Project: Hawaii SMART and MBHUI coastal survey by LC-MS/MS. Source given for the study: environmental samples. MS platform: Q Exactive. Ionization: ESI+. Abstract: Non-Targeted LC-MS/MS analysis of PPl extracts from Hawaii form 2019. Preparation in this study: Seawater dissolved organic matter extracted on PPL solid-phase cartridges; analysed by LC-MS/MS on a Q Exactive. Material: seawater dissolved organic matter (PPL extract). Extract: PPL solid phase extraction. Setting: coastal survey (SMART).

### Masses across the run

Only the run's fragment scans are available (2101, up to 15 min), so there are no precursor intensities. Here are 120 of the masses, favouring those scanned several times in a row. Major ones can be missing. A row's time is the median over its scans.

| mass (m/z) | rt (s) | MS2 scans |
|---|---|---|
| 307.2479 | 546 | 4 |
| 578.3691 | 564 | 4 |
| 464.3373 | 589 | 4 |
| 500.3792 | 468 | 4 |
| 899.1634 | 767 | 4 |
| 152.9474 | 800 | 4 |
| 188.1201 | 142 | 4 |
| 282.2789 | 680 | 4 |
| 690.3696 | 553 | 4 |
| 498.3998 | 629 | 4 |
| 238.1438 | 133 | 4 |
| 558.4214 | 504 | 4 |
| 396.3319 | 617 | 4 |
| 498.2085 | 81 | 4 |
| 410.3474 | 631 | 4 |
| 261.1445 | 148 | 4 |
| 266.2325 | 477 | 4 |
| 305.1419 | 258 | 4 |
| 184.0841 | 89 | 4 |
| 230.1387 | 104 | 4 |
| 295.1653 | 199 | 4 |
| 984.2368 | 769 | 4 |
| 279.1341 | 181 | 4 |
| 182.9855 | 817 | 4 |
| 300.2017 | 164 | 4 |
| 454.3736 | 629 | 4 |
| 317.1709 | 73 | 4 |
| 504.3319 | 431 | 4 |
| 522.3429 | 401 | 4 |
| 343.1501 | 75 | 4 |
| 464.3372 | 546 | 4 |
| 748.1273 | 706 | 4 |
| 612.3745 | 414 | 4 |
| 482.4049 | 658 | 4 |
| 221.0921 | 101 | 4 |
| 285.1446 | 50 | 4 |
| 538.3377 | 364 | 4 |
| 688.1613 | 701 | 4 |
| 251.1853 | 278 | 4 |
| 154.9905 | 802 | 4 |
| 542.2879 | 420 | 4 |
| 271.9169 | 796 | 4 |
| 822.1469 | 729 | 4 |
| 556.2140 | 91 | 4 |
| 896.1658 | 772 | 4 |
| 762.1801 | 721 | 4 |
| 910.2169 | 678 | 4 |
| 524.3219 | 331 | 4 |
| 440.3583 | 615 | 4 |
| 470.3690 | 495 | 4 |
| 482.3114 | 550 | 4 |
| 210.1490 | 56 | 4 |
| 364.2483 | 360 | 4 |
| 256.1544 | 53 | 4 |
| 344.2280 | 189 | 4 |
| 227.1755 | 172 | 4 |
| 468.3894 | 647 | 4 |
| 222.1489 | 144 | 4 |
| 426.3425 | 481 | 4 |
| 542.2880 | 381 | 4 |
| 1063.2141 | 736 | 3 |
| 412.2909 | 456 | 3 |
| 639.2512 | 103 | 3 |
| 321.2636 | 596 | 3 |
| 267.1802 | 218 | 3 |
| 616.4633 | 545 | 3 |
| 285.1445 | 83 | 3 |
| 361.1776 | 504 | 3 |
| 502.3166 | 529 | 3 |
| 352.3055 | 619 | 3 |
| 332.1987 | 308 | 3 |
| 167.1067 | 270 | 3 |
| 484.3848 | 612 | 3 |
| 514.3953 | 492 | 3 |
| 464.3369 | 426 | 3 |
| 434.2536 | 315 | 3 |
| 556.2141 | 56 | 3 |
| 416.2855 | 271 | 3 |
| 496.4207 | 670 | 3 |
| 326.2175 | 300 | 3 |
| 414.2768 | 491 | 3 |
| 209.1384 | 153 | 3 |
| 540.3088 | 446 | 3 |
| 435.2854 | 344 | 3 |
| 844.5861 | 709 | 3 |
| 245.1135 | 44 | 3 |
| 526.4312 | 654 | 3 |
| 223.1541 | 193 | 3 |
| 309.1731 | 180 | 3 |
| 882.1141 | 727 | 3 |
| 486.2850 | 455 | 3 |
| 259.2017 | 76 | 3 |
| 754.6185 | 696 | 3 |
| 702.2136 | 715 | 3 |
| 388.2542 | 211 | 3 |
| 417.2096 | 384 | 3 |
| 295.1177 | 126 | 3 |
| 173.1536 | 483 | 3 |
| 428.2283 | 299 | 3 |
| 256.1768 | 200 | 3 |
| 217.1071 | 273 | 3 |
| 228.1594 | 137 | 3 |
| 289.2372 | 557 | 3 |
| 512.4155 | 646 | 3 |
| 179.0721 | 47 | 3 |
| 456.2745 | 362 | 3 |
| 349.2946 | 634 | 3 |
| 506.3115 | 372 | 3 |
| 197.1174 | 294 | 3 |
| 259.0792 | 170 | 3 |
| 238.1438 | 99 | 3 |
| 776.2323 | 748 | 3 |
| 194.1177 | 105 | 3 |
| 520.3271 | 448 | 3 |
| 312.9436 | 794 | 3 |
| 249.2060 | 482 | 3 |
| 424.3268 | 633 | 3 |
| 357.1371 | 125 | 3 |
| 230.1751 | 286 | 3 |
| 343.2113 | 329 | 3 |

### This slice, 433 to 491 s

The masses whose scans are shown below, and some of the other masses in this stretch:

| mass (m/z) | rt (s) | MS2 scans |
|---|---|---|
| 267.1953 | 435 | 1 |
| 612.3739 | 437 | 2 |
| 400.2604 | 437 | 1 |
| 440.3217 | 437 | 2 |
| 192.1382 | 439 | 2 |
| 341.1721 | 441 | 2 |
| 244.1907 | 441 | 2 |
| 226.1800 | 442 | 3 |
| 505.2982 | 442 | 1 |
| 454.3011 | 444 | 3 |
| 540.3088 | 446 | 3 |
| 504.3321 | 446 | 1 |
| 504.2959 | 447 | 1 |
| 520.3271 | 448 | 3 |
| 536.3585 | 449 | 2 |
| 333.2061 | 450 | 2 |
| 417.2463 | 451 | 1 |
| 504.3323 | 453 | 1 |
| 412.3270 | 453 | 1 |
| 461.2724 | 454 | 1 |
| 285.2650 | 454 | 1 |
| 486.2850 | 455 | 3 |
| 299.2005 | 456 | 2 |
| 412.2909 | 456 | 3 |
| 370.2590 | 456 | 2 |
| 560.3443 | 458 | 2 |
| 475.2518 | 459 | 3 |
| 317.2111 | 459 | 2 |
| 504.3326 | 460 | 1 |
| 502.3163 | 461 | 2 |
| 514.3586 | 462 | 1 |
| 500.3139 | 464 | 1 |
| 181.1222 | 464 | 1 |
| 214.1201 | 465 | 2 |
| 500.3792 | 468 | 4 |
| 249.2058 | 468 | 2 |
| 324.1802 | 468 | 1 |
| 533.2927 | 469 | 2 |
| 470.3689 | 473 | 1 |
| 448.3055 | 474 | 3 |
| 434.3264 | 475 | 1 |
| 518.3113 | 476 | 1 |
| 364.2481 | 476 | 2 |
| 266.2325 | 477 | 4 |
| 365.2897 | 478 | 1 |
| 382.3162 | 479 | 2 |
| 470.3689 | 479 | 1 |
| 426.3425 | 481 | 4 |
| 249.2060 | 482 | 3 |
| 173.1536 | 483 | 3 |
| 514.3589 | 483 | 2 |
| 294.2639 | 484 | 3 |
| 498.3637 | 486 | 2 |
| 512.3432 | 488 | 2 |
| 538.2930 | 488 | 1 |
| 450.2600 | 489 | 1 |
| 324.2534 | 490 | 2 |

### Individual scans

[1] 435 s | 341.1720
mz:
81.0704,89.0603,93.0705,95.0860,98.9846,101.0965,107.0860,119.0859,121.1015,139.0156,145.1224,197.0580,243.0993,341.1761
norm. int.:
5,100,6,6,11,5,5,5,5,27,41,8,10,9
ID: Tentative composition C14H30O7P+. Estimated probability 0.75.
Assigned peaks: 341.1761: C14H30O7P+ precursor; 243.0993: C8H20O6P+ loss of C6H10O; 197.0580: C6H14O5P+; 145.1224: C8H17O2+; 139.0156: C3H8O4P+; 121.1015: C9H13+; 119.0859: C9H11+; 107.0860: C8H11+; 101.0965: C6H13O+; 98.9846: H4O4P+; 95.0860: C7H11+; 93.0705: C7H9+; 89.0603: C4H9O2+; 81.0704: C6H9+

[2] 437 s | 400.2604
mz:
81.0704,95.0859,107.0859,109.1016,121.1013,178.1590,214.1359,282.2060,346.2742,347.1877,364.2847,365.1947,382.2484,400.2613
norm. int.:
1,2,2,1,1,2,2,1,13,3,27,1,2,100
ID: Ion C22H39ClNO3+, likely [M+H]+ of C22H38ClNO3; structure open. Estimated probability 0.76.
Assigned peaks: 400.2613: C22H39ClNO3+ precursor; 364.2847: C22H38NO3+ loss of HCl; 346.2742: C22H36NO2+; 214.1359: C12H21ClN+; 178.1590: C12H20N+; 121.1013: C9H13+; 107.0859: C8H11+; 95.0859: C7H11+; 81.0704: C6H9+

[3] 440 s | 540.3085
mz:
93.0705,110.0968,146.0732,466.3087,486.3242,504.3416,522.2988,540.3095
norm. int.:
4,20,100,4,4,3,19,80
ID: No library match. Ranked ion formulas (unconfirmed): C28H47NO7P+ 0.84. Top candidate: [M+H]+ of C28H46NO7P. If C28H47NO7P+: assigned ions: 522.2988 C28H45NO6P+, 110.0968 C7H12N+, 93.0705 C7H9+. Precursor loses H2O to 522.2988.

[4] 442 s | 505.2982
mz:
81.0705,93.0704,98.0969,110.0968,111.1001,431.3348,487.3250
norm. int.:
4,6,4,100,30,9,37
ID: Tentative composition C23H46NaO10+. Another ion of the same compound would help confirm this. Much of the strong signal is not assigned to this ion.

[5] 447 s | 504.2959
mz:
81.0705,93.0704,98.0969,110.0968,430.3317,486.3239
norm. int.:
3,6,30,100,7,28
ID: Tentative composition C28H42NO7+. Another ion of the same compound would help confirm this. Estimated probability 0.89.
Assigned peaks: 110.0968: C7H12N+; 98.0969: C6H12N+; 93.0704: C7H9+

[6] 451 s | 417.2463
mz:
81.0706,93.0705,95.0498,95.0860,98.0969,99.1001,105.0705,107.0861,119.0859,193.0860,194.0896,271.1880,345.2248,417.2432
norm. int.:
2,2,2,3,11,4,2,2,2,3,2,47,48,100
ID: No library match. No formula scored well. Precursor loses C6H10O4 to 271.1880. Small ions: 107.0861 C8H11+, 98.0969 C6H12N+, 95.0860 C7H11+.

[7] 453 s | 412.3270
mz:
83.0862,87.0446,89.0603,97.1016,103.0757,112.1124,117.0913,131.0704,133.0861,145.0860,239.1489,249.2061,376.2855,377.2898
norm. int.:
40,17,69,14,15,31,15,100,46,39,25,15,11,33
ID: Tentative composition C20H46NO7+. Estimated probability 0.60.
Assigned peaks: 377.2898: C20H41O6+ loss of H2O + NH3; 249.2061: C13H29O4+; 239.1489: C10H23O6+; 145.0860: C7H13O3+; 133.0861: C6H13O3+; 131.0704: C6H11O3+; 117.0913: C6H13O2+; 103.0757: C5H11O2+; 97.1016: C7H13+; 89.0603: C4H9O2+; 87.0446: C4H7O2+; 83.0862: C6H11+

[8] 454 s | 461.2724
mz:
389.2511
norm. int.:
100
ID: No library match. Ranked ion formulas (unconfirmed): C27H41O4S+ 0.28; C21H42NaO9+ 0.11.

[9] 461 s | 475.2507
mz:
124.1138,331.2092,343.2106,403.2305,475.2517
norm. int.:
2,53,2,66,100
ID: Ion C21H40NaO10+, likely [M+Na]+ of C21H40O10; structure open. Estimated probability 0.83. Class: Carboxylic acids and derivatives.
Assigned peaks: 475.2517: C21H40NaO10+ precursor; 403.2305: C18H36NaO8+ loss of C3H4O2; 331.2092: C15H32NaO6+

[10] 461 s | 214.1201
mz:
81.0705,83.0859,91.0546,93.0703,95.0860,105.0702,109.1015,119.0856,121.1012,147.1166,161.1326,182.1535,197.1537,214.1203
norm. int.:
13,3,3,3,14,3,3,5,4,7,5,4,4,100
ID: Tentative composition C12H17NNaO+. Estimated probability 0.59.
Assigned peaks: 214.1203: C12H17NNaO+ precursor; 161.1326: C12H17+ loss of NNaO; 147.1166: C11H15+ loss of CH2NNaO; 121.1012: C9H13+ loss of C3H4NNaO; 119.0856: C9H11+ loss of C3H6NNaO; 109.1015: C8H13+; 105.0702: C8H9+; 95.0860: C7H11+; 93.0703: C7H9+; 91.0546: C7H7+; 83.0859: C6H11+; 81.0705: C6H9+

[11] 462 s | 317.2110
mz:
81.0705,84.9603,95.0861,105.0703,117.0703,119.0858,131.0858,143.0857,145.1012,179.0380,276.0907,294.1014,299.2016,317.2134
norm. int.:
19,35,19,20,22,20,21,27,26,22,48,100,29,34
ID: Ion formula C20H29O3+; adduct and structure open. Estimated probability 0.99.
Assigned peaks: 317.2134: C20H29O3+ precursor; 299.2016: C20H27O2+ loss of H2O; 145.1012: C11H13+; 143.0857: C11H11+; 131.0858: C10H11+; 119.0858: C9H11+; 117.0703: C9H9+; 105.0703: C8H9+; 95.0861: C7H11+; 81.0705: C6H9+

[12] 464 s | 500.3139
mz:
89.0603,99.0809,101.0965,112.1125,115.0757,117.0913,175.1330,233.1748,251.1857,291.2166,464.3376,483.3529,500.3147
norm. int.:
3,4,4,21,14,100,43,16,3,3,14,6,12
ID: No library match. Ranked ion formulas (unconfirmed): C26H47NO6P+ 0.51. Top candidate: [M+H]+ of C26H46NO6P. If C26H47NO6P+: fragments: 175.1330 C9H19O3+, 117.0913 C6H13O2+, 115.0757 C6H11O2+, 112.1125 C7H14N+, 99.0809 C6H11O+.

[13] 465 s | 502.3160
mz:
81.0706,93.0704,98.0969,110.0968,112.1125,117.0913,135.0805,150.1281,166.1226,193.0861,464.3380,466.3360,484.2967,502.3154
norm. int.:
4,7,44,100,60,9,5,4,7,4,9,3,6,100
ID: Tentative composition C29H44NO6+. The call may need more than this one scan. Estimated probability 0.60.
Assigned peaks: 502.3154: C29H44NO6+ precursor; 193.0861: C11H13O3+; 166.1226: C10H16NO+; 135.0805: C9H11O+; 117.0913: C6H13O2+; 112.1125: C7H14N+; 110.0968: C7H12N+; 98.0969: C6H12N+; 93.0704: C7H9+; 81.0706: C6H9+

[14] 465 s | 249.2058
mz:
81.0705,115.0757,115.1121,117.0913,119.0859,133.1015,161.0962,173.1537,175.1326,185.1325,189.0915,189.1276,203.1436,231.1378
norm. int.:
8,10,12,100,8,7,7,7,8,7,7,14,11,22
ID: Ion C13H29O4+, likely [M+H]+ of C13H28O4; structure open. Estimated probability 0.89. Class: Organooxygen compounds.
Assigned peaks: 175.1326: C9H19O3+ loss of C4H10O; 173.1537: C10H21O2+ loss of C3H8O2; 133.1015: C10H13+; 119.0859: C9H11+; 117.0913: C6H13O2+; 115.1121: C7H15O+; 115.0757: C6H11O2+; 81.0705: C6H9+

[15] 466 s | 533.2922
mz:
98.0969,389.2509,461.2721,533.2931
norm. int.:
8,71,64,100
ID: Ion C24H46NaO11+, likely [M+Na]+ of C24H46O11; structure open. Estimated probability 0.73.
Assigned peaks: 533.2931: C24H46NaO11+ precursor; 461.2721: C21H42NaO9+ loss of C3H4O2; 389.2509: C18H38NaO7+

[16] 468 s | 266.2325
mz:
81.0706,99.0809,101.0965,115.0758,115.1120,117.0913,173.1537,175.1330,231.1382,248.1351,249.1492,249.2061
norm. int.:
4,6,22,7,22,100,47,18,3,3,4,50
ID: Ion C13H32NO4+, likely [M+NH4]+ of C13H28O4; structure open. Estimated probability 0.96. Class: Organooxygen compounds.
Candidates for C13H28O4 [M+NH4]+, with the chance of each: 3-[3-(3-butoxypropoxy)propoxy]propan-1-ol, CCCCOCCCOCCCOCCCO, p=23%; Tri(propylene glycol) butyl ether, CCCCOCC(C)OCC(C)OCC(C)O, p=5%; something else, p=72%
Assigned peaks: 249.2061: C13H29O4+ loss of NH3; 173.1537: C10H21O2+; 117.0913: C6H13O2+; 115.1120: C7H15O+; 115.0758: C6H11O2+; 101.0965: C6H13O+; 99.0809: C6H11O+; 81.0706: C6H9+

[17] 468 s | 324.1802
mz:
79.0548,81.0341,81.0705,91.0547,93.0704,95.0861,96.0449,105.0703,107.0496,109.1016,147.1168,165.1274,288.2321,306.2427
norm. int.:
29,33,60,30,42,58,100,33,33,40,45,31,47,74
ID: Tentative composition C17H26NO5+. Estimated probability 0.82.
Candidates for C17H25NO5 [M+H]+, with the chance of each: CCCCCC=CC=CC=CC(=O)C1(O)C(=O)NC(CO)C1O, p=7%; 5-hydroxy-9-methylstreptimidone, CC=CC(C)=CC(C)(O)C(=O)CC(O)CC1CC(=O)N=C(O)C1, p=4%; something else, p=89%
Assigned peaks: 165.1274: C11H17O+; 147.1168: C11H15+; 109.1016: C8H13+; 107.0496: C7H7O+; 105.0703: C8H9+; 96.0449: C5H6NO+; 95.0861: C7H11+; 93.0704: C7H9+; 91.0547: C7H7+; 81.0705: C6H9+; 81.0341: C5H5O+; 79.0548: C6H7+

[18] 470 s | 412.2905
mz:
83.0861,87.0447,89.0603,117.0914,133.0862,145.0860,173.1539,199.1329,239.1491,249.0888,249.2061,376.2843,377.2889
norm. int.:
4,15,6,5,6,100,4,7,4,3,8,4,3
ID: Ion C19H42NO8+, likely [M+NH4]+ of C19H38O8; structure open. Estimated probability 0.84.
Assigned peaks: 249.2061: C13H29O4+; 239.1491: C10H23O6+; 199.1329: C11H19O3+; 173.1539: C10H21O2+; 145.0860: C7H13O3+; 133.0862: C6H13O3+; 117.0914: C6H13O2+; 89.0603: C4H9O2+; 87.0447: C4H7O2+; 83.0861: C6H11+

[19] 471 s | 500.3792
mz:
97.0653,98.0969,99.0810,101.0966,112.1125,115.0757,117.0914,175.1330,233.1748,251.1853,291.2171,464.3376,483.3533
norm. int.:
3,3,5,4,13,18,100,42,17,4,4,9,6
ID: [M+NH4]+ of C24H50O9, probably PPG (8), CC(O)COC(C)COC(C)COC(C)COC(C)COC(C)COC(C)COC(C)CO. Estimated probability 0.76. Class: Organooxygen compounds.
Candidates for C24H50O9 [M+NH4]+, with the chance of each: PPG (8), CC(O)COC(C)COC(C)COC(C)COC(C)COC(C)COC(C)COC(C)CO, p=76%; OCCCOCCCOCCCOCCCOCCCOCCCOCCCOCCCO, p=5%; CC(O)COC(C)COC(C)COC(C)COCC(C)OCC(C)OCC(C)OCC(C)O, p=4%; something else, p=15%
Assigned peaks: 483.3533: C24H51O9+ loss of NH3; 233.1748: C12H25O4+; 175.1330: C9H19O3+; 117.0914: C6H13O2+; 115.0757: C6H11O2+; 99.0810: C6H11O+

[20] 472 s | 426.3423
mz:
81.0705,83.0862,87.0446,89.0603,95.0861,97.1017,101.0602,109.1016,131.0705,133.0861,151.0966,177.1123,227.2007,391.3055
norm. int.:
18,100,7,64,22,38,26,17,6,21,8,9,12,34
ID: Ion C21H48NO7+, likely [M+NH4]+ of C21H44O7; structure open. Estimated probability 0.79.
Assigned peaks: 391.3055: C21H43O6+ loss of H2O + NH3; 227.2007: C14H27O2+; 177.1123: C8H17O4+; 151.0966: C6H15O4+; 133.0861: C6H13O3+; 131.0705: C6H11O3+; 109.1016: C8H13+; 101.0602: C5H9O2+; 97.1017: C7H13+; 95.0861: C7H11+; 89.0603: C4H9O2+; 87.0446: C4H7O2+; 83.0862: C6H11+; 81.0705: C6H9+

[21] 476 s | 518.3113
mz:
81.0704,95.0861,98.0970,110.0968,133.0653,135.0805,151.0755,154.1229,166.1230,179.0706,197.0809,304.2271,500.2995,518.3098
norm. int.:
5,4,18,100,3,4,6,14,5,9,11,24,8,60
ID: Tentative composition C29H44NO7+. Estimated probability 0.77.
Assigned peaks: 518.3098: C29H44NO7+ precursor; 304.2271: C19H30NO2+; 197.0809: C10H13O4+; 179.0706: C10H11O3+; 166.1230: C10H16NO+; 154.1229: C9H16NO+; 151.0755: C9H11O2+; 135.0805: C9H11O+; 110.0968: C7H12N+; 98.0970: C6H12N+; 81.0704: C6H9+

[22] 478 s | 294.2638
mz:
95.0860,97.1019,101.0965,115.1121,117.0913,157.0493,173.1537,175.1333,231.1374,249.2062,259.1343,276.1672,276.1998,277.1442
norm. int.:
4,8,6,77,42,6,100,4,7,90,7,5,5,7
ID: Ion C15H36NO4+, likely [M+NH4]+ of C15H32O4; structure open. Estimated probability 0.89.
Candidates for C15H32O4 [M+NH4]+, with the chance of each: 1-[2-[2-(2-ethoxypropoxy)propoxy]propoxy]butane, CCCCOCC(C)OCC(C)OCC(C)OCC, p=11%; something else, p=89%
Assigned peaks: 249.2062: C13H29O4+ loss of C2H7N; 117.0913: C6H13O2+; 115.1121: C7H15O+; 101.0965: C6H13O+; 97.1019: C7H13+; 95.0860: C7H11+

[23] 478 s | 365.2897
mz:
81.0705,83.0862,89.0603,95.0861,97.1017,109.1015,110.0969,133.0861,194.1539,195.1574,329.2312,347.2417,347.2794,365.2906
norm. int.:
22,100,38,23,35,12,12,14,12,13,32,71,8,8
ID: Ion C19H41O6+, likely [M+H]+ of C19H40O6; structure open. Estimated probability 0.85.
Assigned peaks: 365.2906: C19H41O6+ precursor; 347.2794: C19H39O5+ loss of H2O; 133.0861: C6H13O3+; 109.1015: C8H13+; 97.1017: C7H13+; 95.0861: C7H11+; 89.0603: C4H9O2+; 83.0862: C6H11+; 81.0705: C6H9+

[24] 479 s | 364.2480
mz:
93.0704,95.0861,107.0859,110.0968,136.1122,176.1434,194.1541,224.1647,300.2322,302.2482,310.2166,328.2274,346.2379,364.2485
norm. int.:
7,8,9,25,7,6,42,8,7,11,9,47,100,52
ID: Ion formula C21H34NO4+; adduct and structure open. Estimated probability 1.00.
Assigned peaks: 364.2485: C21H34NO4+ precursor; 346.2379: C21H32NO3+ loss of H2O; 328.2274: C21H30NO2+ loss of 2 H2O; 310.2166: C21H28NO+ loss of 3 H2O; 302.2482: C20H32NO+ loss of CH2O3; 300.2322: C20H30NO+ loss of CH2O2 + H2O; 224.1647: C13H22NO2+; 194.1541: C12H20NO+; 176.1434: C12H18N+; 136.1122: C9H14N+; 110.0968: C7H12N+; 107.0859: C8H11+; 95.0861: C7H11+; 93.0704: C7H9+

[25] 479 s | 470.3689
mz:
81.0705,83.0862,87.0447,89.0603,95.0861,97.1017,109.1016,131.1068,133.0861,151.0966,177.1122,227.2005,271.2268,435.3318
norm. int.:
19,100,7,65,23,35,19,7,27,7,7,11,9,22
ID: Ion C23H52NO8+, likely [M+NH4]+ of C23H48O8; structure open. Estimated probability 0.82.
Assigned peaks: 435.3318: C23H47O7+ loss of H2O + NH3; 227.2005: C14H27O2+; 177.1122: C8H17O4+; 151.0966: C6H15O4+; 133.0861: C6H13O3+; 131.1068: C7H15O2+; 109.1016: C8H13+; 97.1017: C7H13+; 95.0861: C7H11+; 89.0603: C4H9O2+; 87.0447: C4H7O2+; 83.0862: C6H11+; 81.0705: C6H9+

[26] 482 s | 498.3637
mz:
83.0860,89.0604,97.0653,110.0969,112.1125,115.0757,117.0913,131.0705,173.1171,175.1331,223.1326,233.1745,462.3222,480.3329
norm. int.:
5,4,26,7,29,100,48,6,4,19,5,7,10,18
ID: Tentative composition C24H52NO9+. A better scan would help confirm this. Estimated probability 0.75.
Assigned peaks: 233.1745: C12H25O4+; 223.1326: C13H19O3+; 175.1331: C9H19O3+; 173.1171: C9H17O3+; 131.0705: C6H11O3+; 117.0913: C6H13O2+; 115.0757: C6H11O2+; 97.0653: C6H9O+; 89.0604: C4H9O2+; 83.0860: C6H11+

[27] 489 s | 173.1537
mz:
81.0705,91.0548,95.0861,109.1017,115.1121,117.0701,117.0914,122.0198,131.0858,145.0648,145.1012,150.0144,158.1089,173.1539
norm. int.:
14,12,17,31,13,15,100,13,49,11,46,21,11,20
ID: Ion C10H21O2+, likely [M+H]+ of C10H20O2; structure open.

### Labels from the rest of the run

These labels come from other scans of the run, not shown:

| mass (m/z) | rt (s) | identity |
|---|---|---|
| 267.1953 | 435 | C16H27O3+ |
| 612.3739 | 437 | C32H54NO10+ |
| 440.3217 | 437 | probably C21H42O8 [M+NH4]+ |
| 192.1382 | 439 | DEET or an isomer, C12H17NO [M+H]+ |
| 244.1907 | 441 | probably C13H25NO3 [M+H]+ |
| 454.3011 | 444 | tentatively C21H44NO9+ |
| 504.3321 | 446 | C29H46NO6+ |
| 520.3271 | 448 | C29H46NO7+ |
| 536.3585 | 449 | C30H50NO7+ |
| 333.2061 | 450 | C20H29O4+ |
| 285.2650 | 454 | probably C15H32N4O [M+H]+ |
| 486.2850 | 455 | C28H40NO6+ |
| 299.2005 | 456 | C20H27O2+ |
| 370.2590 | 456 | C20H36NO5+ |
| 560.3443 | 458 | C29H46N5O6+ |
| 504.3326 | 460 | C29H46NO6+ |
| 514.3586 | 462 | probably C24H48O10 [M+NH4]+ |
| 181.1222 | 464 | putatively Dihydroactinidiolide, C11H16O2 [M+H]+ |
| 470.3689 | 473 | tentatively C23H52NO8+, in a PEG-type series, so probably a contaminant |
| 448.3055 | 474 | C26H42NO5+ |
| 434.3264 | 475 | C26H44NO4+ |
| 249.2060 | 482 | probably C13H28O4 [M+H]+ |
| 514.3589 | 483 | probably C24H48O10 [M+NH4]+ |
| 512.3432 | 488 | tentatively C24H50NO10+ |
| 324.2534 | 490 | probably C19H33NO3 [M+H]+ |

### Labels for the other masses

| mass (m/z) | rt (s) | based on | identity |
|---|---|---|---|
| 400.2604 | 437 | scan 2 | probably C22H38ClNO3 [M+H]+ |
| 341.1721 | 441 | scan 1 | tentatively C14H30O7P+ |
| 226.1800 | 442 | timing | probably [M+H-H2O]+ of the molecule that gives 244.1907 (C13H25NO3) |
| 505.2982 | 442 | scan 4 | tentatively C23H46NaO10+ (the spectrum may be mixed) |
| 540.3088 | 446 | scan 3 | unknown |
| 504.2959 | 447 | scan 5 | tentatively C28H42NO7+ |
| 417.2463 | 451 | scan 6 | unknown |
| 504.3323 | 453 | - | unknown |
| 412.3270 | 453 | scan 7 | tentatively C20H46NO7+ |
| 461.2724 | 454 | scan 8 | unknown |
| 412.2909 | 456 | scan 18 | probably C19H38O8 [M+NH4]+ |
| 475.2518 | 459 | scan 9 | probably C21H40O10 [M+Na]+ |
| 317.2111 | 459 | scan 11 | C20H29O3+ |
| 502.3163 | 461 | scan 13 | tentatively C29H44NO6+ |
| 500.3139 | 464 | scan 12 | unknown |
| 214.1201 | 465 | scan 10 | tentatively C12H17NNaO+ |
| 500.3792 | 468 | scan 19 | likely PPG (8), C24H50O9 [M+NH4]+, usually a lab contaminant |
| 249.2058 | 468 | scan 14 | probably C13H28O4 [M+H]+ |
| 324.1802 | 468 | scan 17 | tentatively C17H26NO5+ |
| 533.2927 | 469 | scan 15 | probably C24H46O11 [M+Na]+ |
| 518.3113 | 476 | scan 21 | tentatively C29H44NO7+ |
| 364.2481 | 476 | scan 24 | C21H34NO4+ |
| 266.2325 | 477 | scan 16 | probably C13H28O4 [M+NH4]+ |
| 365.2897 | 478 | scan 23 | probably C19H40O6 [M+H]+ |
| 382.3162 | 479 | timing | probably [M+NH4]+ of the molecule that gives 365.2897 (C19H40O6) |
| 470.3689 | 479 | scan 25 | probably C23H48O8 [M+NH4]+, in a PEG-type series, so probably a contaminant |
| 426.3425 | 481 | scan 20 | probably C21H44O7 [M+NH4]+, in a PEG-type series, so probably a contaminant |
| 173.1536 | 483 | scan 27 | probably C10H20O2 [M+H]+ |
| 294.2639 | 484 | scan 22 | probably C15H32O4 [M+NH4]+ |
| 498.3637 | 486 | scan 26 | tentatively C24H52NO9+ |
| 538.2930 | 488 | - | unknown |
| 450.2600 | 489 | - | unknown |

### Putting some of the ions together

- At 441 s, 2 masses probably come from one molecule, C13H25NO3: 244.1907 [M+H]+ and 226.1800 [M+H-H2O]+.
- At 478 s, 2 masses probably come from one molecule, C19H40O6: 365.2897 [M+H]+ and 382.3162 [M+NH4]+.